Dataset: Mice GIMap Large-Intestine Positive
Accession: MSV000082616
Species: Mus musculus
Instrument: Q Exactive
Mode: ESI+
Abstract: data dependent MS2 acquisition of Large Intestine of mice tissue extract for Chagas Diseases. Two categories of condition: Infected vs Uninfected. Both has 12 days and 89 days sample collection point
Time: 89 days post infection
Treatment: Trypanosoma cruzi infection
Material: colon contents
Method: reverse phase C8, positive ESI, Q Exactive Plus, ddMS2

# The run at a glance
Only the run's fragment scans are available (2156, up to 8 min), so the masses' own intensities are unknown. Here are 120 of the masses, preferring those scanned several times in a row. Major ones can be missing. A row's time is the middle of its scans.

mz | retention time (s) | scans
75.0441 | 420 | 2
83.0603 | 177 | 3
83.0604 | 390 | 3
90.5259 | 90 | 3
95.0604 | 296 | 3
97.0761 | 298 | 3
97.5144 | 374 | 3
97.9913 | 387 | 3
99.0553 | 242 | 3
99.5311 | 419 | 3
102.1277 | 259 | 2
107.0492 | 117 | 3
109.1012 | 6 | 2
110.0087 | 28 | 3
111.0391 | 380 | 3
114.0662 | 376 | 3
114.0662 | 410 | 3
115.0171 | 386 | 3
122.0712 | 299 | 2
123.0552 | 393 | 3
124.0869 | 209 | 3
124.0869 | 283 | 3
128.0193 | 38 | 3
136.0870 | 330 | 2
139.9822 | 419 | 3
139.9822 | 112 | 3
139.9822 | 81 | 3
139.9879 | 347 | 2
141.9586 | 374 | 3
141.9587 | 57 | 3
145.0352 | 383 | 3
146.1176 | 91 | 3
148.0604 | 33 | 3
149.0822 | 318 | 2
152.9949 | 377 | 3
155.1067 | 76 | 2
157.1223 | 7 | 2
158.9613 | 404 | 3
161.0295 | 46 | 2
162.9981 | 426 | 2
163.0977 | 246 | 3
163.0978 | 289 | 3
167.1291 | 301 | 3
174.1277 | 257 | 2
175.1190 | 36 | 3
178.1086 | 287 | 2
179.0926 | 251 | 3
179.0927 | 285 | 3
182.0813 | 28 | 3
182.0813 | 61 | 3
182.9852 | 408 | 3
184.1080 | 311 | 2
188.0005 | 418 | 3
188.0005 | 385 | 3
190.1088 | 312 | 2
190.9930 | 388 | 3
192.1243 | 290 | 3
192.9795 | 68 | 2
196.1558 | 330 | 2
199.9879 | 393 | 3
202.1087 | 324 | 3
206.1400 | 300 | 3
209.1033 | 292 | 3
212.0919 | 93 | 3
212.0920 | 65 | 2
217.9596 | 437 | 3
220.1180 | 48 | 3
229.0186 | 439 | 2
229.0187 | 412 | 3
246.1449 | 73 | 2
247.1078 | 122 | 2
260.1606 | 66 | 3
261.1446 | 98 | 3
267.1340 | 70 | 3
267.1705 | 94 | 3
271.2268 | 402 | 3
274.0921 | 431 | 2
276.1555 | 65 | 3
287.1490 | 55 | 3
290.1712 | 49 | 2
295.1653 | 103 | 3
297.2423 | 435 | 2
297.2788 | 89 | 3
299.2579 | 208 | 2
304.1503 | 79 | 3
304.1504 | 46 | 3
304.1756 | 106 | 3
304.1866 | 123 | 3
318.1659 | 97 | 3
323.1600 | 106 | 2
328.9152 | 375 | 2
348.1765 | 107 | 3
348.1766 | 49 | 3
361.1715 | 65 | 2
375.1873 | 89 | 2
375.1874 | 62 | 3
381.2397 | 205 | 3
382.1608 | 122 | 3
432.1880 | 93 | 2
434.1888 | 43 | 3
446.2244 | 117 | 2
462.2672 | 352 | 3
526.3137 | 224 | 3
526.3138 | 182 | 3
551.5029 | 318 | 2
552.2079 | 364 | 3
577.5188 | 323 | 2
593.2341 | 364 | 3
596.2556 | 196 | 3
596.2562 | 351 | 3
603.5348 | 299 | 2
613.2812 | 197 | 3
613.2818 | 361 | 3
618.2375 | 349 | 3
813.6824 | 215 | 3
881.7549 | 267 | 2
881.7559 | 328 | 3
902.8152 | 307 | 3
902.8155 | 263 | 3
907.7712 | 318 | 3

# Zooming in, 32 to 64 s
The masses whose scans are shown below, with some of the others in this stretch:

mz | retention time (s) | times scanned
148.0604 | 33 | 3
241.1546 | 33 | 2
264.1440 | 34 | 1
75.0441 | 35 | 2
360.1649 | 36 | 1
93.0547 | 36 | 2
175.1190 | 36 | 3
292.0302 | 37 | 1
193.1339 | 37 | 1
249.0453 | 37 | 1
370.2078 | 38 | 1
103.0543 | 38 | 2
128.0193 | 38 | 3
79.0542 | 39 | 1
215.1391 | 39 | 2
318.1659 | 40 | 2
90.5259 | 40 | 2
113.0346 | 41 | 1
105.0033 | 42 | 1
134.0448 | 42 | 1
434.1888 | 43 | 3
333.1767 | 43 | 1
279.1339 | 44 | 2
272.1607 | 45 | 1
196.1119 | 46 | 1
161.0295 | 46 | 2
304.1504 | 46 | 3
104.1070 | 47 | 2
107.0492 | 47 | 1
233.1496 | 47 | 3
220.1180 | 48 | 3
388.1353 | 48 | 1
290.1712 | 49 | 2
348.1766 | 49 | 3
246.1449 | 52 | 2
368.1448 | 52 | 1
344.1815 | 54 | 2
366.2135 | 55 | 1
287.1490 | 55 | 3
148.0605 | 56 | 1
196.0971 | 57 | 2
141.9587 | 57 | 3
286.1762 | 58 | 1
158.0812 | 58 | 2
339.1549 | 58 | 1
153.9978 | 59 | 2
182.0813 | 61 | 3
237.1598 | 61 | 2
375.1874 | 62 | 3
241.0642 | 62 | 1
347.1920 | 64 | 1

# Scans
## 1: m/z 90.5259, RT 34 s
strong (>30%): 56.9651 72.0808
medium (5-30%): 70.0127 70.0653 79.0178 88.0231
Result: Not annotated.

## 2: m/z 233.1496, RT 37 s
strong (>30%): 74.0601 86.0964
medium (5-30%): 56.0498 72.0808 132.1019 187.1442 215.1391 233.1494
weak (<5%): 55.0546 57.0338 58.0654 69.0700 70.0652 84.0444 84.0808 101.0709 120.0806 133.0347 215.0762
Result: Likely formula C10H20N2O4 ([M+H]+, ion C10H21N2O4+). (p = 0.97). Likely class: Carboxylic acids and derivatives.
Peaks: 233.1494: C10H21N2O4+ precursor; 215.1391: C10H19N2O3+ (H2O lost); 187.1442: C9H19N2O2+ (CH2O2 lost); 132.1019: C6H14NO2+ (C4H7NO2 lost); 86.0964: C5H12N+ (C5H9NO4 lost); 74.0601: C3H8NO+ (C7H13NO3 lost); 72.0808: C4H10N+ (C6H11NO4 lost); 56.0498: C3H6N+ (C7H15NO4 lost)

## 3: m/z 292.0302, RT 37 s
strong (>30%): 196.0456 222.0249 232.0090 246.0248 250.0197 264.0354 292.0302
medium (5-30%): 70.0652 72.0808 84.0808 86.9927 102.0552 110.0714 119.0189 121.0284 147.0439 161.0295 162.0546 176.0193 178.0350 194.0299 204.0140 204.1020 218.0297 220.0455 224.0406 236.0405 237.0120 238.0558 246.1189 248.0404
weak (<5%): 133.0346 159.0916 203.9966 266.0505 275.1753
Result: Best formula C9H9NO10 as [M+H]+; not identified further.
Peaks: 292.0302: C9H10NO10+ precursor; 264.0354: C8H10NO9+ (CO lost); 250.0197: C7H8NO9+ (C2H2O lost); 248.0404: C8H10NO8+ (CO2 lost); 246.0248: C8H8NO8+ (CH2O2 lost); 236.0405: C7H10NO8+ (C2O2 lost); 232.0090: C7H6NO8+ (C2H4O2 lost); 222.0249: C6H8NO8+ (C3H2O2 lost); 220.0455: C7H10NO7+ (C2O3 lost); 218.0297: C7H8NO7+ (C2H2O3 lost); 204.0140: C6H6NO7+ (C3H4O3 lost); 194.0299: C5H8NO7+ (C4H2O3 lost); 178.0350: C5H8NO6+ (C4H2O4 lost); 176.0193: C5H6NO6+ (C4H4O4 lost); 121.0284: C7H5O2+ (C2H5NO8 lost)

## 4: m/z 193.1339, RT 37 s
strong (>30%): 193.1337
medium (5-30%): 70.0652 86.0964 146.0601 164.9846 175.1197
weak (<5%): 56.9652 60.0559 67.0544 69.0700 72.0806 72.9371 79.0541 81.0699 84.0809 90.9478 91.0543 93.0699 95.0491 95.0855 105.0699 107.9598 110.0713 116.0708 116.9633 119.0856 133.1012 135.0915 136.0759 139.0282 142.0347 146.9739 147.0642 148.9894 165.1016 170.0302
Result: Tentative composition C11H17N2O+. (p = 0.71).
Candidates for C11H18N2O2 [M+H-H2O]+, with the chance of each: Cyclo(proline-leucine), CC(C)CC1NC(=O)C2CCCN2C1=O, p=15%; other, p=85%
Peaks: 193.1337: C11H17N2O+ precursor; 165.1016: C9H13N2O+ (C2H4 lost); 136.0759: C8H10NO+ (C3H7N lost); 135.0915: C8H11N2+ (C3H6O lost); 133.1012: C10H13+ (CH4N2O lost); 119.0856: C9H11+ (C2H6N2O lost); 105.0699: C8H9+ (C3H8N2O lost); 95.0855: C7H11+ (C4H6N2O lost); 95.0491: C6H7O+ (C5H10N2 lost); 93.0699: C7H9+ (C4H8N2O lost); 91.0543: C7H7+ (C4H10N2O lost); 86.0964: C5H12N+ (C6H5NO lost); 84.0809: C5H10N+ (C6H7NO lost); 81.0699: C6H9+ (C5H8N2O lost); 79.0541: C6H7+ (C5H10N2O lost); 72.0806: C4H10N+ (C7H7NO lost); 70.0652: C4H8N+ (C7H9NO lost); 69.0700: C5H9+ (C6H8N2O lost); 67.0544: C5H7+ (C6H10N2O lost)

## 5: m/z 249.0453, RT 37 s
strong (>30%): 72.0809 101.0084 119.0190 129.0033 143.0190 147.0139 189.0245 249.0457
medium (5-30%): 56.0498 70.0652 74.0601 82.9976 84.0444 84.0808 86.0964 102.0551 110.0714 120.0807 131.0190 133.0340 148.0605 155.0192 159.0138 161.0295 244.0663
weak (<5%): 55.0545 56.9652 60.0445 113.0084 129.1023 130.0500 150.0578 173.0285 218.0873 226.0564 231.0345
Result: Neutral losses: C2H4O2 to 189.0245. Low-mass fragments fit 56.0498 C3H6N+.

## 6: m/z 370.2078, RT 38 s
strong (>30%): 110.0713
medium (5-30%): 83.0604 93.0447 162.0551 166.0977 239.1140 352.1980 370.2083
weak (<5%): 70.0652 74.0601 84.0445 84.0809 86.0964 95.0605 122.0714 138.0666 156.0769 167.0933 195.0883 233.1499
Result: Tentatively CC(C)CC(N)C(=O)NC(C(=O)NC(Cc1cnc[nH]1)C(=O)O)C(C)O or a related isomer (C16H27N5O5, [M+H]+). (p = 0.51). Likely class: Polypeptides.
Peaks: 370.2083: C16H28N5O5+ precursor; 352.1980: C16H26N5O4+ (H2O lost); 239.1140: C10H15N4O3+ (C6H13NO2 lost); 166.0977: C8H12N3O+; 162.0551: C9H8NO2+; 110.0713: C5H8N3+; 93.0447: C5H5N2+; 83.0604: C4H7N2+; 74.0601: C3H8NO+

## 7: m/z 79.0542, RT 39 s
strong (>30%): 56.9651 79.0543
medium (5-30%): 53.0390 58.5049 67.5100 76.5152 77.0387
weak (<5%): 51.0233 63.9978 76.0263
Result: The ion is C6H7+. Possibly formed in the source. Much of the strong signal is not assigned to this ion.

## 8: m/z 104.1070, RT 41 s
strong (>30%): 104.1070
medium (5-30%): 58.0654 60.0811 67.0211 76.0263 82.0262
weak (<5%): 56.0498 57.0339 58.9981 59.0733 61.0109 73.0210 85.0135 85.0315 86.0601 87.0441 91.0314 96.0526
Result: Best structure, with high confidence: Choline, C[N+](C)(C)CCO (C5H14NO, [M]+). (p = 0.90). Likely class: Organonitrogen compounds. This scan alone may not settle the call.
Candidates for C5H14NO [M]+, with the chance of each: Choline, C[N+](C)(C)CCO, p=90%; other, p=10%
Peaks: 104.1070: C5H14NO+ precursor; 60.0811: C3H10N+ protonated trimethylamine; 58.0654: C3H8N+ dimethyliminium; 56.0498: C3H6N+

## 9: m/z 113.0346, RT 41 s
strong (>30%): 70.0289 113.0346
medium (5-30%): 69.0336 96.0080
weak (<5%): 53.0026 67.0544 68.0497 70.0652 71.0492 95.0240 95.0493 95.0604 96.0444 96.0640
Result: Tentatively Uracil, O=c1cc[nH]c(=O)[nH]1 or a related isomer (C4H4N2O2, [M+H]+). (p = 0.58). Likely class: Diazines.
Candidates for C4H4N2O2 [M+H]+, with the chance of each: Uracil, O=c1cc[nH]c(=O)[nH]1, p=44%; other, p=56%
Peaks: 113.0346: C4H5N2O2+ precursor; 96.0080: C4H2NO2+ (NH3 lost); 95.0240: C4H3N2O+ (H2O lost); 70.0289: C3H4NO+ (HNCO lost)

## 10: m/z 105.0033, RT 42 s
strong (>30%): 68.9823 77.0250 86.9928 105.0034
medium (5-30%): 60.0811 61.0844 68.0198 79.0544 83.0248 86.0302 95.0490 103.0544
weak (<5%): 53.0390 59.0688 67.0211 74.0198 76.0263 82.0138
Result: Neutral losses: H2O to 86.9928, 2 H2O to 68.9823.

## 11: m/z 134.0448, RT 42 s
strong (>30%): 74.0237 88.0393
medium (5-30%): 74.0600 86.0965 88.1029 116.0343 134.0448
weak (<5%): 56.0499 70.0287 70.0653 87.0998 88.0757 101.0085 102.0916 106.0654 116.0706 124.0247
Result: C4H7NO4, [M+H]+: Aspartic acid or an isomer (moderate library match). NC(CC(=O)O)C(=O)O. (Organic acids and derivatives > Carboxylic acids and derivatives).
Peaks: 134.0448: C4H8NO4+ precursor; 116.0343: C4H6NO3+ (H2O lost); 88.0393: C3H6NO2+ (CH2O2 lost); 74.0237: C2H4NO2+ (C2H4O2 lost); 70.0287: C3H4NO+ (CH2O2 + H2O lost)

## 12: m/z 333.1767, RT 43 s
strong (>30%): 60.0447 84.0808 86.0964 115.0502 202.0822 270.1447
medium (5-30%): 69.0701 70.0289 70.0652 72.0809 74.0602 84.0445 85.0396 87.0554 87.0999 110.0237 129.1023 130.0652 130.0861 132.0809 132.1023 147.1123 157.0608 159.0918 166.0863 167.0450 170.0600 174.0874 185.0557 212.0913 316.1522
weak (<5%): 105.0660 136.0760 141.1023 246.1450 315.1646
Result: Tentatively Ser-Asn-Ile, CCC(C)C(NC(=O)C(CC(N)=O)NC(=O)C(N)CO)C(=O)O or a related isomer (C13H24N4O6, [M+H]+). (p = 0.51). Likely class: Carboxylic acids and derivatives.
Candidates for C13H24N4O6 [M+H]+, with the chance of each: Ser-Asn-Ile, CCC(C)C(NC(=O)C(CC(N)=O)NC(=O)C(N)CO)C(=O)O, p=17%; Ser-Asn-Leu, CC(C)CC(NC(=O)C(CC(N)=O)NC(=O)C(N)CO)C(=O)O, p=4%; other, p=79%
Peaks: 270.1447: C12H20N3O4+ (CH5NO2 lost); 246.1450: C10H20N3O4+ (C3H5NO2 lost); 212.0913: C10H14NO4+ (C3H11N3O2 lost); 202.0822: C7H12N3O4+ (C6H13NO2 lost); 185.0557: C7H9N2O4+ (C6H16N2O2 lost); 174.0874: C6H12N3O3+ (C7H13NO3 lost); 170.0600: C11H8NO+; 167.0450: C7H7N2O3+; 166.0863: C9H12NO2+ (C4H13N3O4 lost); 159.0918: C10H11N2+; 157.0608: C6H9N2O3+ (C7H16N2O3 lost); 147.1123: C6H15N2O2+ (C7H10N2O4 lost); 141.1023: C7H13N2O+ (C6H12N2O5 lost); 136.0760: C8H10NO+ (C5H15N3O5 lost); 132.1023: C6H14NO2+; 132.0809: C9H10N+; 130.0861: C6H12NO2+; 130.0652: C9H8N+; 129.1023: C6H13N2O+; 115.0502: C4H7N2O2+; 110.0237: C5H4NO2+; 105.0660: C3H9N2O2+; 87.0554: C3H7N2O+; 86.0964: C5H12N+; 85.0396: C3H5N2O+; 84.0808: C5H10N+; 84.0445: C4H6NO+; 74.0602: C3H8NO+; 72.0809: C4H10N+; 70.0652: C4H8N+; 70.0289: C3H4NO+; 69.0701: C5H9+; 60.0447: C2H6NO+

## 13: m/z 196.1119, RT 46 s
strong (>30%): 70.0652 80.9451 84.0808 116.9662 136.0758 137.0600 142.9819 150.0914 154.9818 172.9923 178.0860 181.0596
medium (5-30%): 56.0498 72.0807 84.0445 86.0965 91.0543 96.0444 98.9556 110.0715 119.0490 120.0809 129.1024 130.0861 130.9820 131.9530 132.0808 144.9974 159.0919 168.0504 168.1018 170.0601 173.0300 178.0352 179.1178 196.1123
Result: Low-mass fragments fit 91.0543 C7H7+, 86.0965 C5H12N+, 72.0807 C4H10N+, 56.0498 C3H6N+. Possible markers: 86.0965 (leucine or isoleucine immonium).

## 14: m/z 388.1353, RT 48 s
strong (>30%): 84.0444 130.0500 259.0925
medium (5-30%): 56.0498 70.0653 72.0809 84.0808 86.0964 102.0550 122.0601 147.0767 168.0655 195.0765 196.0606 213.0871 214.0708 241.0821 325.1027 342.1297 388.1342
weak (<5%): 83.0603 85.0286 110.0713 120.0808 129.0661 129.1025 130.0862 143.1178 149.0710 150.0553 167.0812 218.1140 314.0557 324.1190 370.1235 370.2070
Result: The ion is C15H22N3O9+. (p = 0.93). Likely class: Carboxylic acids and derivatives.
Peaks: 388.1342: C15H22N3O9+ precursor; 370.1235: C15H20N3O8+ (H2O lost); 342.1297: C14H20N3O7+ (CH2O2 lost); 325.1027: C14H17N2O7+ (CH5NO2 lost); 259.0925: C10H15N2O6+ (C5H7NO3 lost); 241.0821: C10H13N2O5+ (C5H9NO4 lost); 214.0708: C9H12NO5+ (C6H10N2O4 lost); 213.0871: C9H13N2O4+ (C6H9NO5 lost); 196.0606: C9H10NO4+ (C6H12N2O5 lost); 195.0765: C9H11N2O3+ (C6H11NO6 lost); 168.0655: C8H10NO3+; 167.0812: C8H11N2O2+; 150.0553: C8H8NO2+; 149.0710: C8H9N2O+; 147.0767: C5H11N2O3+; 130.0500: C5H8NO3+; 129.1025: C6H13N2O+; 129.0661: C5H9N2O2+; 122.0601: C7H8NO+; 102.0550: C4H8NO2+; 86.0964: C5H12N+; 84.0808: C5H10N+; 84.0444: C4H6NO+; 72.0809: C4H10N+; 70.0653: C4H8N+; 56.0498: C3H6N+

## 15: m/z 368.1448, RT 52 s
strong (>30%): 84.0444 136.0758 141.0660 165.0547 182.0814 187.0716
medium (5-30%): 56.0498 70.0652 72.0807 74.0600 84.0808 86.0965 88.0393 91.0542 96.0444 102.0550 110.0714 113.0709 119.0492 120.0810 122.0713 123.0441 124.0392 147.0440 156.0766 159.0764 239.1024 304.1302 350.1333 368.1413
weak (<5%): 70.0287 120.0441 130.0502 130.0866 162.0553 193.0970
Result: Likely formula C16H21N3O7 ([M+H]+, ion C16H22N3O7+). (p = 0.99).
Peaks: 368.1413: C16H22N3O7+ precursor; 304.1302: C15H18N3O4+ (CH2O2 + H2O lost); 239.1024: C11H15N2O4+ (C5H7NO3 lost); 187.0716: C7H11N2O4+ (C9H11NO3 lost); 182.0814: C9H12NO3+ (C7H10N2O4 lost); 165.0547: C9H9O3+; 159.0764: C6H11N2O3+; 156.0766: C6H10N3O2+; 147.0440: C9H7O2+; 141.0660: C6H9N2O2+; 136.0758: C8H10NO+; 124.0392: C6H6NO2+; 123.0441: C7H7O2+; 122.0713: C6H8N3+; 120.0810: C8H10N+; 119.0492: C8H7O+; 113.0709: C5H9N2O+; 110.0714: C5H8N3+; 102.0550: C4H8NO2+; 96.0444: C5H6NO+; 91.0542: C7H7+; 88.0393: C3H6NO2+; 86.0965: C5H12N+; 84.0808: C5H10N+; 84.0444: C4H6NO+; 74.0600: C3H8NO+; 72.0807: C4H10N+; 70.0652: C4H8N+; 56.0498: C3H6N+

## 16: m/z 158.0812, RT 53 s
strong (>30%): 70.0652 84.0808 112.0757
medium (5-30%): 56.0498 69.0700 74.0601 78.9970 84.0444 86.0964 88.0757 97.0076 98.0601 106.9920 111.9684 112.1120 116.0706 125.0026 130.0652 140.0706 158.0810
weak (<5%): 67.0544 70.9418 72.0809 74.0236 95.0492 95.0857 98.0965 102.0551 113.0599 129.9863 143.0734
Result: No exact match. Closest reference: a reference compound, CCCC(NC(C)=O)C(=O)O ([M+H]+ 160.0968), shifted by -2.0157 (-H2). So [M+H]+ of C7H11NO3. Treat the relationship as a lead only.
Peaks: 158.0810: C7H12NO3+ precursor; 140.0706: C7H10NO2+ (H2O lost); 116.0706: C5H10NO2+ (C2H2O lost); 112.0757: C6H10NO+ (CH2O2 lost); 98.0601: C5H8NO+ (C2H4O2 lost); 86.0964: C5H12N+ (C2O3 lost); 84.0808: C5H10N+ (C2H2O3 lost); 84.0444: C4H6NO+ (C3H6O2 lost); 74.0601: C3H8NO+ (C4H4O2 lost); 74.0236: C2H4NO2+ (C5H8O lost); 72.0809: C4H10N+ (C3H2O3 lost); 70.0652: C4H8N+ (C3H4O3 lost); 69.0700: C5H9+ (C2H3NO3 lost); 67.0544: C5H7+ (C2H5NO3 lost); 56.0498: C3H6N+ (C4H6O3 lost)

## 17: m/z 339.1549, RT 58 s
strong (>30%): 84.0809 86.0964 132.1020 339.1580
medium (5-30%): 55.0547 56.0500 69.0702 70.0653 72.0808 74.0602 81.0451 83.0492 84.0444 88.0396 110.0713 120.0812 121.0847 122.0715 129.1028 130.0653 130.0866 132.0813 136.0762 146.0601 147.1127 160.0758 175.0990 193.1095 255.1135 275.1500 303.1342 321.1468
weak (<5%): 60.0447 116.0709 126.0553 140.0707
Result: Tentative composition C16H23N2O6+. (p = 0.69). Likely class: Carboxylic acids and derivatives.
Peaks: 339.1580: C16H23N2O6+ precursor; 303.1342: C16H19N2O4+ (2 H2O lost); 255.1135: C15H15N2O2+; 193.1095: C11H15NO2+•; 160.0758: C10H10NO+ (C6H13NO5 lost); 147.1127: C6H15N2O2+ (C10H8O4 lost); 146.0601: C9H8NO+ (C7H15NO5 lost); 136.0762: C8H10NO+; 132.1020: C6H14NO2+; 132.0813: C9H10N+; 130.0866: C6H12NO2+; 130.0653: C9H8N+; 129.1028: C6H13N2O+; 120.0812: C8H10N+; 88.0396: C3H6NO2+; 86.0964: C5H12N+; 84.0809: C5H10N+; 84.0444: C4H6NO+; 83.0492: C5H7O+; 81.0451: C4H5N2+; 74.0602: C3H8NO+; 72.0808: C4H10N+; 70.0653: C4H8N+; 69.0702: C5H9+; 56.0500: C3H6N+; 55.0547: C4H7+

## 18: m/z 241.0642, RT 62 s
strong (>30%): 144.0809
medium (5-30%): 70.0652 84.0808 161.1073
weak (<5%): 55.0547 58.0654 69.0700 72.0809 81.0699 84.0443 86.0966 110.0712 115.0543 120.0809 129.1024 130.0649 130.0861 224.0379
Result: Tentative composition C10H13N2O3S+. (p = 0.64).
Candidates for C10H12N2O3S [M+H]+, with the chance of each: 2-(1H-indol-3-yl)ethylsulfamic acid, O=S(=O)(O)NCCc1c[nH]c2ccccc12, p=46%; other, p=54%
Peaks: 161.1073: C10H13N2+ (SO3 lost); 144.0809: C10H10N+ (H3NO3S lost); 120.0809: C8H10N+ (C2H3NO3S lost); 115.0543: C9H7+ (CH6N2O3S lost); 84.0808: C5H10N+ (C5H3NO3S lost); 70.0652: C4H8N+ (C6H5NO3S lost)

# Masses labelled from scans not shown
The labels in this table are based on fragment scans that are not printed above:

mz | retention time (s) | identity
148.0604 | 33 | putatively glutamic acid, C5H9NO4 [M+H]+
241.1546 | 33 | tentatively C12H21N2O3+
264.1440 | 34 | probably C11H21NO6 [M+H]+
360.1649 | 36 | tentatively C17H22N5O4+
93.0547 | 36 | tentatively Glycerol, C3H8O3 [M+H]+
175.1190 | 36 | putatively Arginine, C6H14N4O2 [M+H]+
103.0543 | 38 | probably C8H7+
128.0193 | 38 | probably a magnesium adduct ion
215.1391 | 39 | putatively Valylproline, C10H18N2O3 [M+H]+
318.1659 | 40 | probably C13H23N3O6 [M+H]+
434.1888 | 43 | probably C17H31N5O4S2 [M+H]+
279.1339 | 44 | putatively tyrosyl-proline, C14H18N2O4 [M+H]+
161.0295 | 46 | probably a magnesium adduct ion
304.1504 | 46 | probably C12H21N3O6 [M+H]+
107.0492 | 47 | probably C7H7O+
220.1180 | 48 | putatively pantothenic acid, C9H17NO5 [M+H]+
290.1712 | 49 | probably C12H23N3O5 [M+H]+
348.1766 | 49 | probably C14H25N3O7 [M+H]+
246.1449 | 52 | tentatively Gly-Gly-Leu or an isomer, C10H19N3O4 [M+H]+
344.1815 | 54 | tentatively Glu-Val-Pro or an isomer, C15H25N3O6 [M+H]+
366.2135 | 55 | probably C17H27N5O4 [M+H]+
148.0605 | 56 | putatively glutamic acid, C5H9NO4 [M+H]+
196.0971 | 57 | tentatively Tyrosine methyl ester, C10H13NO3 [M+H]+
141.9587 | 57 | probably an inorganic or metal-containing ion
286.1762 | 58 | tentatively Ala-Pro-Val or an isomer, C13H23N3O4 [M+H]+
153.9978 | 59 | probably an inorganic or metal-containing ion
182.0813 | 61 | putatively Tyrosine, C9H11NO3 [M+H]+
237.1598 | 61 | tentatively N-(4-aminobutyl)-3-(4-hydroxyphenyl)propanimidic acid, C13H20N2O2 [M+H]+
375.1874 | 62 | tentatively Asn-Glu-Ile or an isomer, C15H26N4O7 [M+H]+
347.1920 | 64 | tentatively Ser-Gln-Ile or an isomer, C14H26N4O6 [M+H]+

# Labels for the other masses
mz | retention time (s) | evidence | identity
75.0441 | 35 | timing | probably [M+H-H2O]+ of the molecule that gives 93.0547 (tentatively Glycerol)
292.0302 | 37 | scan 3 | probably C9H9NO10 [M+H]+
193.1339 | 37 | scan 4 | tentatively C11H17N2O+
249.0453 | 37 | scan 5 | unlabelled
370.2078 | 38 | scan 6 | tentatively CC(C)CC(N)C(=O)NC(C(=O)NC(Cc1cnc[nH]1)C(=O)O)C(C)O or an isomer, C16H27N5O5 [M+H]+
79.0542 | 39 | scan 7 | probably C6H7+ (the spectrum may be mixed)
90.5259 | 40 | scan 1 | unlabelled
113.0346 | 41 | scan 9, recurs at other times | tentatively Uracil or an isomer, C4H4N2O2 [M+H]+ (perhaps background, or a peak's tail)
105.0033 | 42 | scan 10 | unlabelled
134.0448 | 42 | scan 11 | tentatively Aspartic acid or an isomer, C4H7NO4 [M+H]+
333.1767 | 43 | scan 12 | tentatively Ser-Asn-Ile or an isomer, C13H24N4O6 [M+H]+
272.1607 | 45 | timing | probably [M+H-H2O]+ of the molecule that gives 290.1712 (C12H23N3O5)
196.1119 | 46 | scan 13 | unlabelled
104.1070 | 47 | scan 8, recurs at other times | likely Choline, C5H14NO [M]+ (perhaps background, or a peak's tail)
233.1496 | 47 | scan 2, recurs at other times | probably C10H20N2O4 [M+H]+ (perhaps background, or a peak's tail)
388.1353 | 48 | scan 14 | C15H22N3O9+
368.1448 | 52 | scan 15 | probably C16H21N3O7 [M+H]+
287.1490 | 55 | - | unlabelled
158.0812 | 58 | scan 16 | probably C7H11NO3 [M+H]+
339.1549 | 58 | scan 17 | tentatively C16H23N2O6+
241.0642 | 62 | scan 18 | tentatively C10H13N2O3S+

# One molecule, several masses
- At 36 s, 2 masses probably come from one molecule, tentatively Glycerol (C3H8O3): 93.0547 [M+H]+ and 75.0441 [M+H-H2O]+.
- At 49 s, 2 masses probably come from one molecule, C12H23N3O5: 290.1712 [M+H]+ and 272.1607 [M+H-H2O]+.